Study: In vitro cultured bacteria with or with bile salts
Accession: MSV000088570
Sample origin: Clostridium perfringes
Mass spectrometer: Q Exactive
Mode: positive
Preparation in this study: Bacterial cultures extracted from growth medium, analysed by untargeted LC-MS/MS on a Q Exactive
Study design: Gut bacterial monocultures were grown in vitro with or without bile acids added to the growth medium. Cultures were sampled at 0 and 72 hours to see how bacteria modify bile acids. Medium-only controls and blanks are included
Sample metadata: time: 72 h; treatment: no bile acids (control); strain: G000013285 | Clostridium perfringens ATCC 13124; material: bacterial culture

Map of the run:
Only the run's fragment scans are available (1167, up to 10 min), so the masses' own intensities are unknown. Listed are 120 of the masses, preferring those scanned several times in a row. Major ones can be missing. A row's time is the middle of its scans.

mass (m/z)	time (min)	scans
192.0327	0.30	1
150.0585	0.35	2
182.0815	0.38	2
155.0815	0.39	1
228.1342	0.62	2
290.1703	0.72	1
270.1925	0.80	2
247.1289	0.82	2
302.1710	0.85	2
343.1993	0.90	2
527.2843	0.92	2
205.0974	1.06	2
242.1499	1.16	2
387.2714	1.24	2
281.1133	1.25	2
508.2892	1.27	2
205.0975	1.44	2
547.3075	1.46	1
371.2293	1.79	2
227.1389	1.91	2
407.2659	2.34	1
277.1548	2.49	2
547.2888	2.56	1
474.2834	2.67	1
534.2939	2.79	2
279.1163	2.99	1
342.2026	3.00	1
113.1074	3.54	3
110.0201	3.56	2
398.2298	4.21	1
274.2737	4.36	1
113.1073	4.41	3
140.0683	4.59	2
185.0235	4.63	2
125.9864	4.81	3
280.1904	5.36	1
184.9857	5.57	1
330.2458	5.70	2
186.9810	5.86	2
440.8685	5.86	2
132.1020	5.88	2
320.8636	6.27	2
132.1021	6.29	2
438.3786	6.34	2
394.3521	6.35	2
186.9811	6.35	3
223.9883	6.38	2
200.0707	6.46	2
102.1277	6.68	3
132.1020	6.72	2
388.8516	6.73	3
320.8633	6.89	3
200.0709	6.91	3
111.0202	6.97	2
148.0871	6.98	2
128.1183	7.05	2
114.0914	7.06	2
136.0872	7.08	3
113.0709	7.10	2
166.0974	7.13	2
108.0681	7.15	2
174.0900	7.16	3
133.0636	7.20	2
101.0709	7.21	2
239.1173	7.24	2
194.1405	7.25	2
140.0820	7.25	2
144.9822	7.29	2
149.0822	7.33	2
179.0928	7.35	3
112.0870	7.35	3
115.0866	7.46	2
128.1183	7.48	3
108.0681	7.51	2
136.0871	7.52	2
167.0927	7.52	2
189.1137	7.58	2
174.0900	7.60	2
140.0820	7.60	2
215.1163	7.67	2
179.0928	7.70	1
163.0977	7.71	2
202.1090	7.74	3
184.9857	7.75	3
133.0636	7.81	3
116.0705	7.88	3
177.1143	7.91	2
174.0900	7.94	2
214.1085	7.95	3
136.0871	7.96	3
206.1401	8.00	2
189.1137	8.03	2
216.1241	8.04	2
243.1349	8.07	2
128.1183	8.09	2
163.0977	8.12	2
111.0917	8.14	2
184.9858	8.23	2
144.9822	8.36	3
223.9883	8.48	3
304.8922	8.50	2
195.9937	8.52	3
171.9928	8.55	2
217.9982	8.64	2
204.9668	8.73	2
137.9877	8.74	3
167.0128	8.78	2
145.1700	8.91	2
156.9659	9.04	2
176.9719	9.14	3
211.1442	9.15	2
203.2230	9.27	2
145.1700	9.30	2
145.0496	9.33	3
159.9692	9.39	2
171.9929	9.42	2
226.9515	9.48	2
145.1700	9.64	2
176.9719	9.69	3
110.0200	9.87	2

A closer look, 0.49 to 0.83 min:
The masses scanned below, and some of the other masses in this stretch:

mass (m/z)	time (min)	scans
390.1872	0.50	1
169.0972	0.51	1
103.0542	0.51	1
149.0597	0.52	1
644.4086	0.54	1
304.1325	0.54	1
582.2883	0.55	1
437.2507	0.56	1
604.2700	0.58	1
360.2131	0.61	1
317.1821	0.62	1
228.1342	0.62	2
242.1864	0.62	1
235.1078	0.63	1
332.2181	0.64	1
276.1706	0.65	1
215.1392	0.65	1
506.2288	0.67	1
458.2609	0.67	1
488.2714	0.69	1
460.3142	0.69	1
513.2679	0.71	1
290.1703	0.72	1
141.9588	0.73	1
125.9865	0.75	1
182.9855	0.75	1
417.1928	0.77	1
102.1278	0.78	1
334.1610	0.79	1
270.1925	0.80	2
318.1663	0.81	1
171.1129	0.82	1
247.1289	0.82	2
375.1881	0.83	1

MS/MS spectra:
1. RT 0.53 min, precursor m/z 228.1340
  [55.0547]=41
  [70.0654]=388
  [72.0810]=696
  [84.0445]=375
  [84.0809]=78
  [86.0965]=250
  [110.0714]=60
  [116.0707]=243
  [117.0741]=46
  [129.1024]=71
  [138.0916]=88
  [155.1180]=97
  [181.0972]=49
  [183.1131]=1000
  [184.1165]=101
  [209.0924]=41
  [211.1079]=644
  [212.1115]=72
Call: Composition C10H18N3O3+; not identified further. Likely class: Carboxylic acids and derivatives. This scan alone may not settle the call.
Annotated peaks: 55.0547 = C4H7+; 70.0654 = C4H8N+; 72.0810 = C4H10N+; 84.0445 = C4H6NO+; 84.0809 = C5H10N+; 86.0965 = C5H12N+; 110.0714 = C5H8N3+; 116.0707 = C5H10NO2+; 129.1024 = C6H13N2O+ loss of C4H5NO2; 138.0916 = C8H12NO+ loss of C2H6N2O2; 155.1180 = C8H15N2O+ loss of C2H3NO2; 181.0972 = C9H13N2O2+ loss of CH5NO; 183.1131 = C9H15N2O2+ loss of CH3NO; 211.1079 = C10H15N2O3+ loss of NH3

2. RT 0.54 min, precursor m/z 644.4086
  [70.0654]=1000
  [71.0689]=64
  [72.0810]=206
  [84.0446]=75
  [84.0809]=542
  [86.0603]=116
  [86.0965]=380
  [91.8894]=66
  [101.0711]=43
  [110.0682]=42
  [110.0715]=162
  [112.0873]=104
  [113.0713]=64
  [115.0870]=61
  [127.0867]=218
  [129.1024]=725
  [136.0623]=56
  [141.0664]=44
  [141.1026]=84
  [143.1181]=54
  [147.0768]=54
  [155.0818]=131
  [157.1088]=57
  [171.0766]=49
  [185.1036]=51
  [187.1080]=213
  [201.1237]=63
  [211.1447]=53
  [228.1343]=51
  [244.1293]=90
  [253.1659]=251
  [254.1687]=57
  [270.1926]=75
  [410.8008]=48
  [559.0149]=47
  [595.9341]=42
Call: Low-mass fragments fit 155.0818 C7H11N2O2+, 147.0768 C5H11N2O3+, 143.1181 C7H15N2O+, 141.1026 C7H13N2O+, 129.1024 C6H13N2O+, 127.0867 C6H11N2O+, 115.0870 C5H11N2O+, 113.0713 C5H9N2O+, 86.0965 C5H12N+, 86.0603 C4H8NO+, 84.0809 C5H10N+, 84.0446 C4H6NO+, 72.0810 C4H10N+, 70.0654 C4H8N+. Commonly read as 86.0965 (leucine or isoleucine immonium), 84.0809 (lysine or pipecolate immonium), 70.0654 (proline immonium), though other structures fit.

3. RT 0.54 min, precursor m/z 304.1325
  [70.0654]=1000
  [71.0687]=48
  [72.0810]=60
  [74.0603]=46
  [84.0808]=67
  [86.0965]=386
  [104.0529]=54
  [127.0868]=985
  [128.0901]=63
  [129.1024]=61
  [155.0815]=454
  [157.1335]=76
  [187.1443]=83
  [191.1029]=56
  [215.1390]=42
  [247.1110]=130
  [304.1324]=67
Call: C12H22N3O4S+; most likely C12H21N3O4S as [M+H]+. No structure assigned.
Candidates for C12H21N3O4S [M+H]+, with the chance of each: Gly-Pro-Met, CSCCC(NC(=O)C1CCCN1C(=O)CN)C(=O)O (13%); other (87%)
Annotated peaks: 70.0654 = C4H8N+; 72.0810 = C4H10N+; 74.0603 = C3H8NO+; 84.0808 = C5H10N+; 86.0965 = C5H12N+; 104.0529 = C4H10NS+; 127.0868 = C6H11N2O+; 129.1024 = C6H13N2O+; 155.0815 = C7H11N2O2+; 157.1335 = C8H17N2O+; 187.1443 = C9H19N2O2+; 191.1029 = C7H15N2O4+; 215.1390 = C10H19N2O3+ loss of C2H3NOS; 247.1110 = C10H19N2O3S+ loss of C2H3NO; 304.1324 = C12H22N3O4S+ (precursor)

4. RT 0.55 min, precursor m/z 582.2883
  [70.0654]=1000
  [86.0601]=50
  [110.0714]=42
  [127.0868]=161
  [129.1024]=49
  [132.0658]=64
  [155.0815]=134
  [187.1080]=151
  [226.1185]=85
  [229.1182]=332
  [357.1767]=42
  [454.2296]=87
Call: Ion formula probably C25H40N7O9+.
Annotated peaks: 70.0654 = C4H8N+; 86.0601 = C4H8NO+; 110.0714 = C5H8N3+; 127.0868 = C6H11N2O+; 129.1024 = C6H13N2O+; 132.0658 = C5H10NO3+; 155.0815 = C7H11N2O2+; 187.1080 = C8H15N2O3+; 226.1185 = C10H16N3O3+; 229.1182 = C10H17N2O4+; 357.1767 = C15H25N4O6+; 454.2296 = C20H32N5O7+

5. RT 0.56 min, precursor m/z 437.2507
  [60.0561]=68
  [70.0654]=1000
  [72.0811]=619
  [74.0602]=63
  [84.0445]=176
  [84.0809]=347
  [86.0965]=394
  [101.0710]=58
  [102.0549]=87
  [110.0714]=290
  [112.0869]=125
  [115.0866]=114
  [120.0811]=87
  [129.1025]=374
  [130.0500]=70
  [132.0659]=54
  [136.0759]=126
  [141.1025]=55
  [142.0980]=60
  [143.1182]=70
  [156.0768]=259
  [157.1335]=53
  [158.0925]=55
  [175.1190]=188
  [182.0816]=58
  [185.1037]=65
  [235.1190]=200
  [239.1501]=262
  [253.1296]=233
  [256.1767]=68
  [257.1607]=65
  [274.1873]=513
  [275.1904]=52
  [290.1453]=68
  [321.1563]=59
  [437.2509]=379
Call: Tentatively Val-Arg-Tyr, CC(C)C(N)C(=O)NC(CCCN=C(N)N)C(=O)NC(Cc1ccc(O)cc1)C(=O)O or a related isomer (C20H32N6O5, [M+H]+).
Candidates for C20H32N6O5 [M+H]+, with the chance of each: Val-Arg-Tyr, CC(C)C(N)C(=O)NC(CCCN=C(N)N)C(=O)NC(Cc1ccc(O)cc1)C(=O)O (38%); other (62%)
Annotated peaks: 70.0654 = C4H8N+; 72.0811 = C4H10N+; 74.0602 = C3H8NO+; 84.0445 = C4H6NO+; 84.0809 = C5H10N+; 86.0965 = C5H12N+; 101.0710 = C4H9N2O+; 102.0549 = C4H8NO2+; 110.0714 = C5H8N3+; 112.0869 = C5H10N3+; 115.0866 = C5H11N2O+; 120.0811 = C8H10N+; 129.1025 = C6H13N2O+; 130.0500 = C5H8NO3+; 132.0659 = C5H10NO3+; 136.0759 = C8H10NO+; 141.1025 = C7H13N2O+; 142.0980 = C6H12N3O+; 143.1182 = C7H15N2O+; 156.0768 = C6H10N3O2+; 157.1335 = C8H17N2O+; 158.0925 = C6H12N3O2+; 175.1190 = C6H15N4O2+; 182.0816 = C9H12NO3+; 185.1037 = C7H13N4O2+; 235.1190 = C11H15N4O2+; 239.1501 = C11H19N4O2+; 253.1296 = C11H17N4O3+; 256.1767 = C11H22N5O2+; 257.1607 = C11H21N4O3+; 274.1873 = C11H24N5O3+; 290.1453 = C10H20N5O5+; 321.1563 = C15H21N4O4+; 437.2509 = C20H33N6O5+ (precursor)

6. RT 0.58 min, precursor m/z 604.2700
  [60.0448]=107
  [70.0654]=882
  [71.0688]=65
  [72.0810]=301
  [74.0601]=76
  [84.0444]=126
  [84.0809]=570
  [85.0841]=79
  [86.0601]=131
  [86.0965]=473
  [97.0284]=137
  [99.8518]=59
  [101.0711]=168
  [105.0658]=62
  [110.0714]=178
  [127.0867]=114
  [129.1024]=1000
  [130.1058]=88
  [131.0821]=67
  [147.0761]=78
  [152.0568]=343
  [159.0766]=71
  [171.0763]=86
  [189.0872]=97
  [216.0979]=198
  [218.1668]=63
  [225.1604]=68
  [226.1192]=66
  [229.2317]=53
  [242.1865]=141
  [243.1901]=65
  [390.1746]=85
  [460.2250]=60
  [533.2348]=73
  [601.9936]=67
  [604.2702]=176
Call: Low-mass fragments fit 171.0763 C7H11N2O3+, 159.0766 C6H11N2O3+, 147.0761 C5H11N2O3+, 129.1024 C6H13N2O+, 127.0867 C6H11N2O+, 105.0658 C3H9N2O2+, 101.0711 C4H9N2O+, 86.0965 C5H12N+, 86.0601 C4H8NO+, 84.0809 C5H10N+, 84.0444 C4H6NO+, 74.0601 C3H8NO+, 72.0810 C4H10N+, 70.0654 C4H8N+, 60.0448 C2H6NO+. Commonly read as 86.0965 (leucine or isoleucine immonium), 84.0809 (lysine or pipecolate immonium), 70.0654 (proline immonium), though other structures fit.

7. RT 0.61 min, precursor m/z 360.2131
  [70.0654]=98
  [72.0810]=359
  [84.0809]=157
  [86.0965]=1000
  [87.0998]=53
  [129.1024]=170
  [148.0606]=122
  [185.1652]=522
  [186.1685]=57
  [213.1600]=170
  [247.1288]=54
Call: C16H30N3O6+; most likely C16H29N3O6 as [M+H]+. No structure assigned. Likely class: Polypeptides.
Candidates for C16H29N3O6 [M+H]+, with the chance of each: Val-Ile-Glu, CCC(C)C(NC(=O)C(N)C(C)C)C(=O)NC(CCC(=O)O)C(=O)O (6%); Leu-Val-Glu, CC(C)CC(N)C(=O)NC(C(=O)NC(CCC(=O)O)C(=O)O)C(C)C (4%); Ile-Val-Glu, CCC(C)C(N)C(=O)NC(C(=O)NC(CCC(=O)O)C(=O)O)C(C)C (4%); other (86%)
Annotated peaks: 70.0654 = C4H8N+; 72.0810 = C4H10N+; 84.0809 = C5H10N+; 86.0965 = C5H12N+; 129.1024 = C6H13N2O+; 148.0606 = C5H10NO4+; 185.1652 = C10H21N2O+; 213.1600 = C11H21N2O2+; 247.1288 = C10H19N2O5+

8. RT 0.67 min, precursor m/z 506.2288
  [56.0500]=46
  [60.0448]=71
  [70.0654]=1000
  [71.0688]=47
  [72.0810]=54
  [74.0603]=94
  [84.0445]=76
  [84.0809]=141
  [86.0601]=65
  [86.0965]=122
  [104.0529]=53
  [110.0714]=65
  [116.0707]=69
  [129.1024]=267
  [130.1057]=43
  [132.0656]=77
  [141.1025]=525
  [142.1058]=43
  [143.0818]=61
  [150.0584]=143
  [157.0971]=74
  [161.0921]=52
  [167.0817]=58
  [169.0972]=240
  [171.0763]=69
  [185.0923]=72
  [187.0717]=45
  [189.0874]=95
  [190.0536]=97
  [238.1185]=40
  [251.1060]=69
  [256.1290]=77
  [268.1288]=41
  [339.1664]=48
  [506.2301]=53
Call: Ion formula probably C20H36N5O8S+.
Candidates for C20H35N5O8S [M+H]+, with the chance of each: CSCCC(NC(=O)C(NC(=O)C(CO)NC(=O)C1CCCN1C(=O)C(C)N)C(C)O)C(=O)O (in silico) (10%); other (90%)
Annotated peaks: 56.0500 = C3H6N+; 60.0448 = C2H6NO+; 70.0654 = C4H8N+; 72.0810 = C4H10N+; 74.0603 = C3H8NO+; 84.0445 = C4H6NO+; 84.0809 = C5H10N+; 86.0601 = C4H8NO+; 86.0965 = C5H12N+; 104.0529 = C4H10NS+; 110.0714 = C5H8N3+; 116.0707 = C5H10NO2+; 129.1024 = C6H13N2O+; 132.0656 = C5H10NO3+; 141.1025 = C7H13N2O+; 143.0818 = C6H11N2O2+; 150.0584 = C5H12NO2S+; 157.0971 = C7H13N2O2+; 161.0921 = C6H13N2O3+; 167.0817 = C8H11N2O2+; 169.0972 = C8H13N2O2+; 171.0763 = C7H11N2O3+; 185.0923 = C8H13N2O3+; 187.0717 = C7H11N2O4+; 189.0874 = C7H13N2O4+; 190.0536 = C7H12NO3S+; 238.1185 = C11H16N3O3+; 256.1290 = C11H18N3O4+; 268.1288 = C12H18N3O4+; 339.1664 = C15H23N4O5+; 506.2301 = C20H36N5O8S+ (precursor)

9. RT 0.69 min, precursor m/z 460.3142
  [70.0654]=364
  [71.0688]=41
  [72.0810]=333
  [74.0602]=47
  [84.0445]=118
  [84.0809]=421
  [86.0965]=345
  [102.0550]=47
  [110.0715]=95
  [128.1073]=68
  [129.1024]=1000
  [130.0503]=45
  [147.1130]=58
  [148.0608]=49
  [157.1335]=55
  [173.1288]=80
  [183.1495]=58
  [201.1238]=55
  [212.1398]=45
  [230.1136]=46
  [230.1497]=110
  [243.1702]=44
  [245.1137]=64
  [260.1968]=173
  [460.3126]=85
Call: C21H42N5O6+; most likely C21H41N5O6 as [M+H]+. No structure assigned.
Annotated peaks: 70.0654 = C4H8N+; 72.0810 = C4H10N+; 74.0602 = C3H8NO+; 84.0445 = C4H6NO+; 84.0809 = C5H10N+; 86.0965 = C5H12N+; 102.0550 = C4H8NO2+; 110.0715 = C5H8N3+; 128.1073 = C7H14NO+; 129.1024 = C6H13N2O+; 130.0503 = C5H8NO3+; 147.1130 = C6H15N2O2+; 148.0608 = C5H10NO4+; 157.1335 = C8H17N2O+; 173.1288 = C8H17N2O2+; 183.1495 = C10H19N2O+; 201.1238 = C9H17N2O3+; 212.1398 = C10H18N3O2+; 230.1136 = C9H16N3O4+; 230.1497 = C10H20N3O3+; 243.1702 = C12H23N2O3+; 245.1137 = C10H17N2O5+; 260.1968 = C12H26N3O3+; 460.3126 = C21H42N5O6+ (precursor)

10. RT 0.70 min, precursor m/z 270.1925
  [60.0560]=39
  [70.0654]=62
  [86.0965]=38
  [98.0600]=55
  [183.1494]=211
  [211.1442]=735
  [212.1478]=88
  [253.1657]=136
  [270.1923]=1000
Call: Tentatively cyclo(L-Leu-Arg), CC(C)CC1NC(=O)C(CCCNC(=N)N)NC1=O or a related isomer (C12H23N5O2, [M+H]+). Likely class: Carboxylic acids and derivatives.
Candidates for C12H23N5O2 [M+H]+, with the chance of each: cyclo(L-Leu-Arg), CC(C)CC1NC(=O)C(CCCNC(=N)N)NC1=O (36%); CCC(C)C1NC(=O)C(CCCNC(=N)N)NC1=O (in silico) (8%); other (56%)
Annotated peaks: 70.0654 = C4H8N+; 86.0965 = C5H12N+; 98.0600 = C5H8NO+; 183.1494 = C10H19N2O+ loss of C2H5N3O; 211.1442 = C11H19N2O2+ loss of CH5N3; 253.1657 = C12H21N4O2+ loss of NH3; 270.1923 = C12H24N5O2+ (precursor)

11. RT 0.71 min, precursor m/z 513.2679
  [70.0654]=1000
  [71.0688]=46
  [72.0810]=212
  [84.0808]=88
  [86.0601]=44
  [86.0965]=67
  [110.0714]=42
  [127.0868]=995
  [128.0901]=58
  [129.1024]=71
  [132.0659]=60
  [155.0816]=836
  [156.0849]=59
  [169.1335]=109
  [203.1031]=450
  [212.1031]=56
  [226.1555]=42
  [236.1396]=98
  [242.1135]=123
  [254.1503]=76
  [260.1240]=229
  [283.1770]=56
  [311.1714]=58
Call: C22H37N6O8+; most likely C22H36N6O8 as [M+H]+. No structure assigned.
Candidates for C22H36N6O8 [M+H]+, with the chance of each: CC(C)C(NC(=O)C1CCCN1C(=O)CN)C(=O)NCC(=O)N1CCCC1C(=O)NC(CO)C(=O)O (15%); CC(NC(=O)C1CC(O)CN1C(=O)CNC(=O)C(NC(=O)C1CCCN1C(=O)CN)C(C)C)C(=O)O (in silico) (9%); other (76%)
Annotated peaks: 70.0654 = C4H8N+; 72.0810 = C4H10N+; 84.0808 = C5H10N+; 86.0601 = C4H8NO+; 86.0965 = C5H12N+; 110.0714 = C5H8N3+; 127.0868 = C6H11N2O+; 129.1024 = C6H13N2O+; 132.0659 = C5H10NO3+; 155.0816 = C7H11N2O2+; 169.1335 = C9H17N2O+; 203.1031 = C8H15N2O4+; 212.1031 = C9H14N3O3+; 226.1555 = C11H20N3O2+; 236.1396 = C12H18N3O2+; 242.1135 = C10H16N3O4+; 254.1503 = C12H20N3O3+; 260.1240 = C10H18N3O5+; 283.1770 = C13H23N4O3+

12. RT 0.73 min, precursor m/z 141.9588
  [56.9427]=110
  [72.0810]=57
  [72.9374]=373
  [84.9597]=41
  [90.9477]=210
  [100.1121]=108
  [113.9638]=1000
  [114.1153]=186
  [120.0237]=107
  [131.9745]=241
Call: Reads as inorganic or metal-containing ion.

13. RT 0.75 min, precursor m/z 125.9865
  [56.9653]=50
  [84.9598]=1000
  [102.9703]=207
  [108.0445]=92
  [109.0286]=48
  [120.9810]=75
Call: Reads as calcium adduct ion (CaC3H4NO2+).

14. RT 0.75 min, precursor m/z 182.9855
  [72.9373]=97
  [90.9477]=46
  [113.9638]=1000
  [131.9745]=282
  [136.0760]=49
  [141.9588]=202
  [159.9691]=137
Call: Reads as inorganic or metal-containing ion.

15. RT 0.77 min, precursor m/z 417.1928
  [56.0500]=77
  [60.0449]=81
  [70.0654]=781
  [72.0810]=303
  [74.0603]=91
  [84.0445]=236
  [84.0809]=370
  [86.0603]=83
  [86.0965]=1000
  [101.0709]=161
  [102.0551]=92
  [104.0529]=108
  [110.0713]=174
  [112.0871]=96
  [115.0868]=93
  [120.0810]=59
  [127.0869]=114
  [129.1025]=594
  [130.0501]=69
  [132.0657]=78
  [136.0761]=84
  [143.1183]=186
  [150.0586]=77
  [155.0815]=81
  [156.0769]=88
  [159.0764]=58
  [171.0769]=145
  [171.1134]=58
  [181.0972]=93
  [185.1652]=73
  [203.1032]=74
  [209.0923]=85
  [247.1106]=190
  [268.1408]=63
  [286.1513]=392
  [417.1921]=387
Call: Low-mass fragments fit 159.0764 C6H11N2O3+, 156.0769 C6H10N3O2+, 143.1183 C7H15N2O+, 136.0761 C8H10NO+, 132.0657 C5H10NO3+, 130.0501 C5H8NO3+, 129.1025 C6H13N2O+, 127.0869 C6H11N2O+, 120.0810 C8H10N+, 115.0868 C5H11N2O+, 112.0871 C5H10N3+, 110.0713 C5H8N3+, 102.0551 C4H8NO2+, 101.0709 C4H9N2O+, 86.0965 C5H12N+, 86.0603 C4H8NO+, 84.0809 C5H10N+, 84.0445 C4H6NO+, 74.0603 C3H8NO+, 72.0810 C4H10N+, 70.0654 C4H8N+, 60.0449 C2H6NO+, 56.0500 C3H6N+. Commonly read as 110.0713 (histidine immonium), 86.0965 (leucine or isoleucine immonium), 84.0809 (lysine or pipecolate immonium), though other structures fit. Candidate ion formulas, none certain: C24H25N4O3+, score 0.42.

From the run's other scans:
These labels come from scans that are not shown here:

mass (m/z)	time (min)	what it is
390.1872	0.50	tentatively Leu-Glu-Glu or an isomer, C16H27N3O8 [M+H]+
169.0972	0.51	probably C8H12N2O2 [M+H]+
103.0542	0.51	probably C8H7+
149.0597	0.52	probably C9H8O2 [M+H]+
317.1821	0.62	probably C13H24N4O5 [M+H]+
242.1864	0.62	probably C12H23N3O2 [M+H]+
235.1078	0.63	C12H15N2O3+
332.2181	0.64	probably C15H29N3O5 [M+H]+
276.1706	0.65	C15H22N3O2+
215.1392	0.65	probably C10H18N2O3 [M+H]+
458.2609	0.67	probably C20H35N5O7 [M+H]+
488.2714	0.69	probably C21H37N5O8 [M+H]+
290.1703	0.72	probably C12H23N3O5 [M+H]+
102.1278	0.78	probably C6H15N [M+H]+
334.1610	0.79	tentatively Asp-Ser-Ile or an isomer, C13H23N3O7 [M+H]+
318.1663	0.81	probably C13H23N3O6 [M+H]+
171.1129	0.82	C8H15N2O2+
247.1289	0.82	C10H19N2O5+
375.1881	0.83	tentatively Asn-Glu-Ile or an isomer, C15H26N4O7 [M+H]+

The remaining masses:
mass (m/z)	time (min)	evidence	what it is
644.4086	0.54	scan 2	unlabelled
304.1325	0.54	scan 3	probably C12H21N3O4S [M+H]+
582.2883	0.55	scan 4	tentatively C25H40N7O9+
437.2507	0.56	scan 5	tentatively Val-Arg-Tyr or an isomer, C20H32N6O5 [M+H]+
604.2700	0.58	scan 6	unlabelled
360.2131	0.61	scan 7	probably C16H29N3O6 [M+H]+
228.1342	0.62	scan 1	probably C10H18N3O3+
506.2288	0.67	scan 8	tentatively C20H36N5O8S+
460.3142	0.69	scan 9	probably C21H41N5O6 [M+H]+
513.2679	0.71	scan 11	probably C22H36N6O8 [M+H]+
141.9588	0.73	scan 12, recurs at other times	probably an inorganic or metal-containing ion (perhaps background, or a peak's tail)
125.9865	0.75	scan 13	probably a calcium adduct ion
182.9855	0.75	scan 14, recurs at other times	probably an inorganic or metal-containing ion (perhaps background, or a peak's tail)
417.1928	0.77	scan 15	unlabelled
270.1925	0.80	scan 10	tentatively cyclo(L-Leu-Arg) or an isomer, C12H23N5O2 [M+H]+